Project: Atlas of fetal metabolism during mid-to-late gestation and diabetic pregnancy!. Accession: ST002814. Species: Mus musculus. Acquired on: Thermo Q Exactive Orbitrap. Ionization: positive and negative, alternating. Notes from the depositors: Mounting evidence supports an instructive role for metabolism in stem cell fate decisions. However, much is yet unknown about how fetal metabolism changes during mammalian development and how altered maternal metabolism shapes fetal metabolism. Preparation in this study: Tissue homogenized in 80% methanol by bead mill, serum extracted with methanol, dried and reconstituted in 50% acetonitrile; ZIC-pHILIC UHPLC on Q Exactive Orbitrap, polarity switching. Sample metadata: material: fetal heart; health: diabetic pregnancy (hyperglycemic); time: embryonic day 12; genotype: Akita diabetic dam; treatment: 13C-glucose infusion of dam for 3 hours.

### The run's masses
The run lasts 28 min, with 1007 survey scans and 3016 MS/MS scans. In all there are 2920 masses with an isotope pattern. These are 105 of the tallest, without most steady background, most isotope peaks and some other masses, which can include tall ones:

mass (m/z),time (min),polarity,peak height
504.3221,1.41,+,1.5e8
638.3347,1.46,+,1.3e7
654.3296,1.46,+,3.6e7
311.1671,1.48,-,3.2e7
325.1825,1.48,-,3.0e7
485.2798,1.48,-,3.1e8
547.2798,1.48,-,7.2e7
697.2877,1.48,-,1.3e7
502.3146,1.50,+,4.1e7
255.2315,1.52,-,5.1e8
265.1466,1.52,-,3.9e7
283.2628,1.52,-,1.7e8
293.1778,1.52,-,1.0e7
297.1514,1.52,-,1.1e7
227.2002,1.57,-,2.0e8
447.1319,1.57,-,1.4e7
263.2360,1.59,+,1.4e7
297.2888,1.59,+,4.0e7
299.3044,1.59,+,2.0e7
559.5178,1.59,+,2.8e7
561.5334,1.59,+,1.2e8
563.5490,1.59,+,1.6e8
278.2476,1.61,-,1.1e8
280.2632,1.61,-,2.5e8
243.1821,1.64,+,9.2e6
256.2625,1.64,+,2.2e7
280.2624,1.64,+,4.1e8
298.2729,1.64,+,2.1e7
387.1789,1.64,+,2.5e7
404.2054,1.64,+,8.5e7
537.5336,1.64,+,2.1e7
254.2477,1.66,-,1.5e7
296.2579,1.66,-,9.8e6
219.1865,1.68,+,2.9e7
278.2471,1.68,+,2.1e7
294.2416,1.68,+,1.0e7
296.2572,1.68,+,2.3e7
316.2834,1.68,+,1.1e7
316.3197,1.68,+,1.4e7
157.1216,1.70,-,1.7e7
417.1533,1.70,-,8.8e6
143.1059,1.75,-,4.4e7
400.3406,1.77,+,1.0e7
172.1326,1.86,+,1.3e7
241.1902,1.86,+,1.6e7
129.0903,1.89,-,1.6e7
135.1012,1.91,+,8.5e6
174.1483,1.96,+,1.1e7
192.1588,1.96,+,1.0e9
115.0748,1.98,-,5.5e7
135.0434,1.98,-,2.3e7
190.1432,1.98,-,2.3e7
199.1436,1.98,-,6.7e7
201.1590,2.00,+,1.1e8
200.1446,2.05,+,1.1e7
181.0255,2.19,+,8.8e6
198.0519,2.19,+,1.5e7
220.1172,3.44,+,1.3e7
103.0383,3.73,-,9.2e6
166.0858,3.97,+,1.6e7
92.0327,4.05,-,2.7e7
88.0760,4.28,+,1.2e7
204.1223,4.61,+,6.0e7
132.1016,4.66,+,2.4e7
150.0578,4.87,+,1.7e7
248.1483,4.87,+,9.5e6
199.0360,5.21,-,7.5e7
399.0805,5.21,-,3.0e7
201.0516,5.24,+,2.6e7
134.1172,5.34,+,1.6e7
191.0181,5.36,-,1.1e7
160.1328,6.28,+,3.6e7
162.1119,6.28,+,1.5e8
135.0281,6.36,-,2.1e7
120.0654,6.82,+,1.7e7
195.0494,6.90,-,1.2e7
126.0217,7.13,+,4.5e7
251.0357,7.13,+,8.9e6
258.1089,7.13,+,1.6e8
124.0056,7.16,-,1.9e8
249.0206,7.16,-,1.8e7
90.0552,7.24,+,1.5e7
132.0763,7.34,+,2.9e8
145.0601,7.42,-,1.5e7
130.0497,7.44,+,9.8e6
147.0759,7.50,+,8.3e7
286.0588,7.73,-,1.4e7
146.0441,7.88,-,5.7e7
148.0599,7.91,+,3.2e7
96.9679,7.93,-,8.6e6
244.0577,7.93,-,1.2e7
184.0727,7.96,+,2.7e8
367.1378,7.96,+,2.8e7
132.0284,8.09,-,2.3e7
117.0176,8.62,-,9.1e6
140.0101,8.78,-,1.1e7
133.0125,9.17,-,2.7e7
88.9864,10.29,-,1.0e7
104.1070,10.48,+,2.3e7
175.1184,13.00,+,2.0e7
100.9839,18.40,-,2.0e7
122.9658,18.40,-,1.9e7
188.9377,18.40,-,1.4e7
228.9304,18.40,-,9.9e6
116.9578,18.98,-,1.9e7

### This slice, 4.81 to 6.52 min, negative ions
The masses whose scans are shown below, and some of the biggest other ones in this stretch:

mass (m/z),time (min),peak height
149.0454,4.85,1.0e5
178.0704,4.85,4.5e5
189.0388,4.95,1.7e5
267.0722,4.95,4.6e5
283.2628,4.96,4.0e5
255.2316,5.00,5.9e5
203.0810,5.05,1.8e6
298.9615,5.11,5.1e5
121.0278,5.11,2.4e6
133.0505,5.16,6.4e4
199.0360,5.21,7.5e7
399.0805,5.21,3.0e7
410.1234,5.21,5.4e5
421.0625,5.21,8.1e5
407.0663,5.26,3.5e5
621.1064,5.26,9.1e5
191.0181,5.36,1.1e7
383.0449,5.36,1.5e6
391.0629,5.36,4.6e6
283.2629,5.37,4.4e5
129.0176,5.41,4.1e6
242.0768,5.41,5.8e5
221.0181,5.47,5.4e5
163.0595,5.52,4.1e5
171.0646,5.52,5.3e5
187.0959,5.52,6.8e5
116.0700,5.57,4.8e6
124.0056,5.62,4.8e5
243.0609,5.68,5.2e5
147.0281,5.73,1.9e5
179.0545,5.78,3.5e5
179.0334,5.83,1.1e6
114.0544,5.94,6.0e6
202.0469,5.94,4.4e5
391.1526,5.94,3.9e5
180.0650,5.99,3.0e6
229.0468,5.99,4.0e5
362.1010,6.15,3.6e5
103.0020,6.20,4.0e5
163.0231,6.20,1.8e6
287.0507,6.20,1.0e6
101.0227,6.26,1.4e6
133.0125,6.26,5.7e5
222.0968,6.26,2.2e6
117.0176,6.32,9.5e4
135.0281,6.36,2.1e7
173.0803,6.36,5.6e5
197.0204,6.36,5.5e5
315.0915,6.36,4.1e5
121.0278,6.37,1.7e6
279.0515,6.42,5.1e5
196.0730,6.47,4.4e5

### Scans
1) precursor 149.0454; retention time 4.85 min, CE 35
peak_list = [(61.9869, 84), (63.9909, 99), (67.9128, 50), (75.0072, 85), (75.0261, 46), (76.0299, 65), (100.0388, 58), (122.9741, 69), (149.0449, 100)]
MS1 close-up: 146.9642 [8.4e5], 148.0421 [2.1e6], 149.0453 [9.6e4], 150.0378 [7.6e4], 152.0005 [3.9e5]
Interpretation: Ion formula probably C5H9O5-. A better scan would help confirm this. Some main peaks are unassigned, so the spectrum may be mixed.

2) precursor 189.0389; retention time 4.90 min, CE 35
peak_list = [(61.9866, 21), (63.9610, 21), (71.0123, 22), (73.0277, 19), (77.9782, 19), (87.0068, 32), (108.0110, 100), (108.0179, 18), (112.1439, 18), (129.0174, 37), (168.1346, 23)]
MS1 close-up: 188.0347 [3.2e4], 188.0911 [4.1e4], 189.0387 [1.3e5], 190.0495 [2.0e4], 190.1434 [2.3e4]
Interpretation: Ion formula probably C7H9O6-. A better scan would help confirm this. Some main peaks are unassigned, so the spectrum may be mixed.

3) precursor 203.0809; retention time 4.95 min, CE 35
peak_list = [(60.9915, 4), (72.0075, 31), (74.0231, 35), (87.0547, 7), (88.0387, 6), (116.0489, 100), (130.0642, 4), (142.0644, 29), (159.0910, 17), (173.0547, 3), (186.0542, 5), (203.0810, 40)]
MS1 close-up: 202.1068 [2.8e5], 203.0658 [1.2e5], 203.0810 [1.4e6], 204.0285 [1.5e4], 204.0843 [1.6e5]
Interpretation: Ion formula probably C11H11N2O2-. The call may need more than this one scan. Some main peaks are unassigned, so the spectrum may be mixed.

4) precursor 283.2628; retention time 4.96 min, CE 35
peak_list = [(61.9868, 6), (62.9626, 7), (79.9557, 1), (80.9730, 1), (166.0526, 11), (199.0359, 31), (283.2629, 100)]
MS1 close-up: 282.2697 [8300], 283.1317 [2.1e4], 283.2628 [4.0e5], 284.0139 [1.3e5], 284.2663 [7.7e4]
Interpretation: Ion formula probably C18H35O2-.

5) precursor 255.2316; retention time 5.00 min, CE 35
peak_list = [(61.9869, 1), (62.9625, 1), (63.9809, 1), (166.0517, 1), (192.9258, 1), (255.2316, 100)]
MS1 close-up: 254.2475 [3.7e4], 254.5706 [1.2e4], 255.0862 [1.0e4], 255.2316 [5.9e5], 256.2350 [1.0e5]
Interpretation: Ion formula probably C16H31O2-.

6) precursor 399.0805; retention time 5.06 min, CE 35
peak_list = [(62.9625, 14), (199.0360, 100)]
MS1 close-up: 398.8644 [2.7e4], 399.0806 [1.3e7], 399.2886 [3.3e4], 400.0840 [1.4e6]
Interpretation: Possibly a dimer of the ion at 199.0360. Formula candidates: C21H20O4PS-, score 0.75. If right, neutral C21H21O4PS, [M-H]-. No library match.

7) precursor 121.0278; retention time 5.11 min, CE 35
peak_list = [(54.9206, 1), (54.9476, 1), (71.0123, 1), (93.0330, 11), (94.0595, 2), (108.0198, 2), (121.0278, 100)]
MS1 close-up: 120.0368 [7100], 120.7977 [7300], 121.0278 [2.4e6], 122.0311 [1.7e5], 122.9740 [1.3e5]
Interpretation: Mass differences fit CO to 93.0330. By mass alone: 108.0198 C4H2N3O-. No formula scored well. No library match.

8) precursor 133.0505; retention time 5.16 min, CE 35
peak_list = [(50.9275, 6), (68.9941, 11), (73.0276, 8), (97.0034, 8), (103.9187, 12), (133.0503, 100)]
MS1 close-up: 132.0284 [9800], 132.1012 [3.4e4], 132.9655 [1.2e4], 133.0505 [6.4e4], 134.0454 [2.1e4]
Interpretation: Ion formula probably C5H9O4-.

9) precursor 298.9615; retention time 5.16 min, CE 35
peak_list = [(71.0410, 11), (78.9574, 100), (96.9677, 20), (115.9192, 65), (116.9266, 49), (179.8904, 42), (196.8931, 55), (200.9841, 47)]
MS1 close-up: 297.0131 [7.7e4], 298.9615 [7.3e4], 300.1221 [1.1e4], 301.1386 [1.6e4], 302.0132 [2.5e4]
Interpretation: Reads as inorganic or metal-containing ion.

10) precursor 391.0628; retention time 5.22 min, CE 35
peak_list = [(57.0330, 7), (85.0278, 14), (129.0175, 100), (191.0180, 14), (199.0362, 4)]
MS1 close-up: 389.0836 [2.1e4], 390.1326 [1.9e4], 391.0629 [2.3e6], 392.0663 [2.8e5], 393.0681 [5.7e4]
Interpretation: No formula scored well. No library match.

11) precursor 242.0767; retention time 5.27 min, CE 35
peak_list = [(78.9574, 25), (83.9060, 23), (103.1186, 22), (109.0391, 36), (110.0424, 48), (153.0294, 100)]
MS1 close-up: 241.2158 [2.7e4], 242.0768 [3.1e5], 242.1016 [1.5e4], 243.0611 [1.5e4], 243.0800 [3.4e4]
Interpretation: Ion formula C9H12N3O5-; adduct and structure open. A better scan would help confirm this.

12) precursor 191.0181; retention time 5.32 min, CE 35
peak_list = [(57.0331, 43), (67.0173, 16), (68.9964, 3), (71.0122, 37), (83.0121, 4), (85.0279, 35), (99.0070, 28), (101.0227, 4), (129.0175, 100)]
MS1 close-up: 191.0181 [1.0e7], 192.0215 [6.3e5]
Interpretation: Ion formula probably C6H7O7-. A better scan would help confirm this. Some main peaks are unassigned, so the spectrum may be mixed.

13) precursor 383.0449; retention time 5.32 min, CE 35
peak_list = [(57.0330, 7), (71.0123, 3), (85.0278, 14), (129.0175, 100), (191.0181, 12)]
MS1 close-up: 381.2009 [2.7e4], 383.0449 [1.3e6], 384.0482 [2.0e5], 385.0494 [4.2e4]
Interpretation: Ion formula C12H15O14-; adduct and structure open. Another ion of the same compound would help confirm this. Some main peaks are unassigned, so the spectrum may be mixed.

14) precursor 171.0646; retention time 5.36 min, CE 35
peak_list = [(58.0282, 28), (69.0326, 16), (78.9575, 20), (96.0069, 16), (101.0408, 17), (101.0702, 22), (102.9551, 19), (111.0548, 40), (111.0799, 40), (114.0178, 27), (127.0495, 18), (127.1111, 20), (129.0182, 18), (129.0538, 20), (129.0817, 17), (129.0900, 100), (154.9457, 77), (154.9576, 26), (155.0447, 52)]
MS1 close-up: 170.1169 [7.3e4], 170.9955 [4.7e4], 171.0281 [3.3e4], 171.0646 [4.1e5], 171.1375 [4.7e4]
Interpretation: Mass differences fit C2H2O to 129.0538, C3H6 to 129.0182. No formula scored well. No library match.

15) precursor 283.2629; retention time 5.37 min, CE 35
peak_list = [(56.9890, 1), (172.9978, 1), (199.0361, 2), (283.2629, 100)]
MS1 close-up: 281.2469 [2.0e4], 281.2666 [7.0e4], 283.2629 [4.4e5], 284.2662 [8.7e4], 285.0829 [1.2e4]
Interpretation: Ion formula probably C18H35O2-.

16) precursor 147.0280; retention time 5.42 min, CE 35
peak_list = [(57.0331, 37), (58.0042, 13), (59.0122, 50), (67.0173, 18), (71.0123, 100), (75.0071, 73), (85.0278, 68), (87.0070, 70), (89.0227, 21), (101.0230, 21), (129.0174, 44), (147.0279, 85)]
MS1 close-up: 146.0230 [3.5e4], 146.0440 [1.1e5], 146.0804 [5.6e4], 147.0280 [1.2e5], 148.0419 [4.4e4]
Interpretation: Mass differences fit H2O to 129.0174, CH2O2 to 101.0230, C2H4O2 to 87.0070. No formula scored well. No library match.

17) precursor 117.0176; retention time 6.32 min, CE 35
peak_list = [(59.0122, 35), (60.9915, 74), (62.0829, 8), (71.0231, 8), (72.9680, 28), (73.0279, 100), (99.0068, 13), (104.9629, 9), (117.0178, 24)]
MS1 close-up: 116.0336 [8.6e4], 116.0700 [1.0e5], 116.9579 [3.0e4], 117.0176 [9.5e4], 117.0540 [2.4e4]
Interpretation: Mass differences fit H2O to 99.0068, CO2 to 73.0279. No formula scored well. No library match.

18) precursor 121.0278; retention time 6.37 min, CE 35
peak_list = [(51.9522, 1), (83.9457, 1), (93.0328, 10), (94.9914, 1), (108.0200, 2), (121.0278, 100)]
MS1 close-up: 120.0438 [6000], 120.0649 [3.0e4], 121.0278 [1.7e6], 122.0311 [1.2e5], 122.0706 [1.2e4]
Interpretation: Mass differences fit CO to 93.0328. By mass alone: 108.0200 C4H2N3O-. No formula scored well. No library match.

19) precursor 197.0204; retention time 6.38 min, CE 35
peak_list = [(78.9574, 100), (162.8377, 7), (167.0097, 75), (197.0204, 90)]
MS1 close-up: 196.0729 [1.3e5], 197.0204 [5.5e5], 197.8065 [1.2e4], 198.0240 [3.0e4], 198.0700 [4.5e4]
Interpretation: Reads as inorganic or metal-containing ion.

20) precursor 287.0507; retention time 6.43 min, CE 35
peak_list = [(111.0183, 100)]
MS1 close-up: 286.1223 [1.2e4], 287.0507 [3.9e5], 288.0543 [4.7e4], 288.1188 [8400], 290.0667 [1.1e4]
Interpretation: Ion formula probably C10H11N2O8-.
Ranked candidates for C10H12N2O8 [M-H]-: Orotidine, O=C(O)c1cc(=O)[nH]c(=O)n1C1OC(CO)C(O)C1O (42%); other (58%)

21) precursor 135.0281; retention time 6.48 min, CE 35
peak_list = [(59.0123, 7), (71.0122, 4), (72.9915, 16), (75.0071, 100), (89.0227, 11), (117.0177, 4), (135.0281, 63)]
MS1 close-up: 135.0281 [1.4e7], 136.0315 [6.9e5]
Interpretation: Mass differences fit CH2O2 to 89.0227, C2H4O2 to 75.0071. No formula scored well. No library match.

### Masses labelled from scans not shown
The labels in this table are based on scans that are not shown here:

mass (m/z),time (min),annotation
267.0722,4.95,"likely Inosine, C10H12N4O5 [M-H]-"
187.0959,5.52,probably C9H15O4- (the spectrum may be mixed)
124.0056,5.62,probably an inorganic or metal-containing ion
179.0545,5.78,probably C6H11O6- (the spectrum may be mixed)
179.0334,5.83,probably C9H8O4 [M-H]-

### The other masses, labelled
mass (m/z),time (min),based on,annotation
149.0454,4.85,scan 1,tentatively C5H9O5- (the spectrum may be mixed)
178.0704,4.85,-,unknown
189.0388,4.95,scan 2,tentatively C7H9O6- (the spectrum may be mixed)
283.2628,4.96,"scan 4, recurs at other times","tentatively C18H35O2- (perhaps background, or a peak's tail)"
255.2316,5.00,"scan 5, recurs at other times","tentatively C16H31O2- (perhaps background, or a peak's tail)"
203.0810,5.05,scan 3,tentatively C11H11N2O2- (the spectrum may be mixed)
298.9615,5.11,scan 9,probably an inorganic or metal-containing ion
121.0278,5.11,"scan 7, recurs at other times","unknown (perhaps background, or a peak's tail)"
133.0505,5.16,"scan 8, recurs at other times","tentatively C5H9O4- (perhaps background, or a peak's tail)"
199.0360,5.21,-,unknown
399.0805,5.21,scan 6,unknown
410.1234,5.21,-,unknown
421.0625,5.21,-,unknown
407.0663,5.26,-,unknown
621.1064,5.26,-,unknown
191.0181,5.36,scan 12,tentatively C6H7O7- (the spectrum may be mixed)
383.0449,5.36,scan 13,probably C12H15O14- (the spectrum may be mixed)
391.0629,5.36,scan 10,unknown
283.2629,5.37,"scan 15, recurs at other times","tentatively C18H35O2- (perhaps background, or a peak's tail)"
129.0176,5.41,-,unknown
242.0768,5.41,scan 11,probably C9H12N3O5-
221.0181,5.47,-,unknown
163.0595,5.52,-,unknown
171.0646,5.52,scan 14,unknown
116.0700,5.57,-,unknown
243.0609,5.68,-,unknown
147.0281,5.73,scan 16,unknown
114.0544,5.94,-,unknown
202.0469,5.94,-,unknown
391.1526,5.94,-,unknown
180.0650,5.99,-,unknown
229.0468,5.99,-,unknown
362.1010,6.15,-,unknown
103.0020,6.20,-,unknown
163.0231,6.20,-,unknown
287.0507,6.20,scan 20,tentatively C10H11N2O8-
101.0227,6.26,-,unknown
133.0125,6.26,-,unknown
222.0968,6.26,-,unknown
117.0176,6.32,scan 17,unknown
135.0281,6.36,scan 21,unknown
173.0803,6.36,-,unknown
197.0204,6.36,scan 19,probably an inorganic or metal-containing ion
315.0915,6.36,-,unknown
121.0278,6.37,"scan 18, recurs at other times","unknown (perhaps background, or a peak's tail)"
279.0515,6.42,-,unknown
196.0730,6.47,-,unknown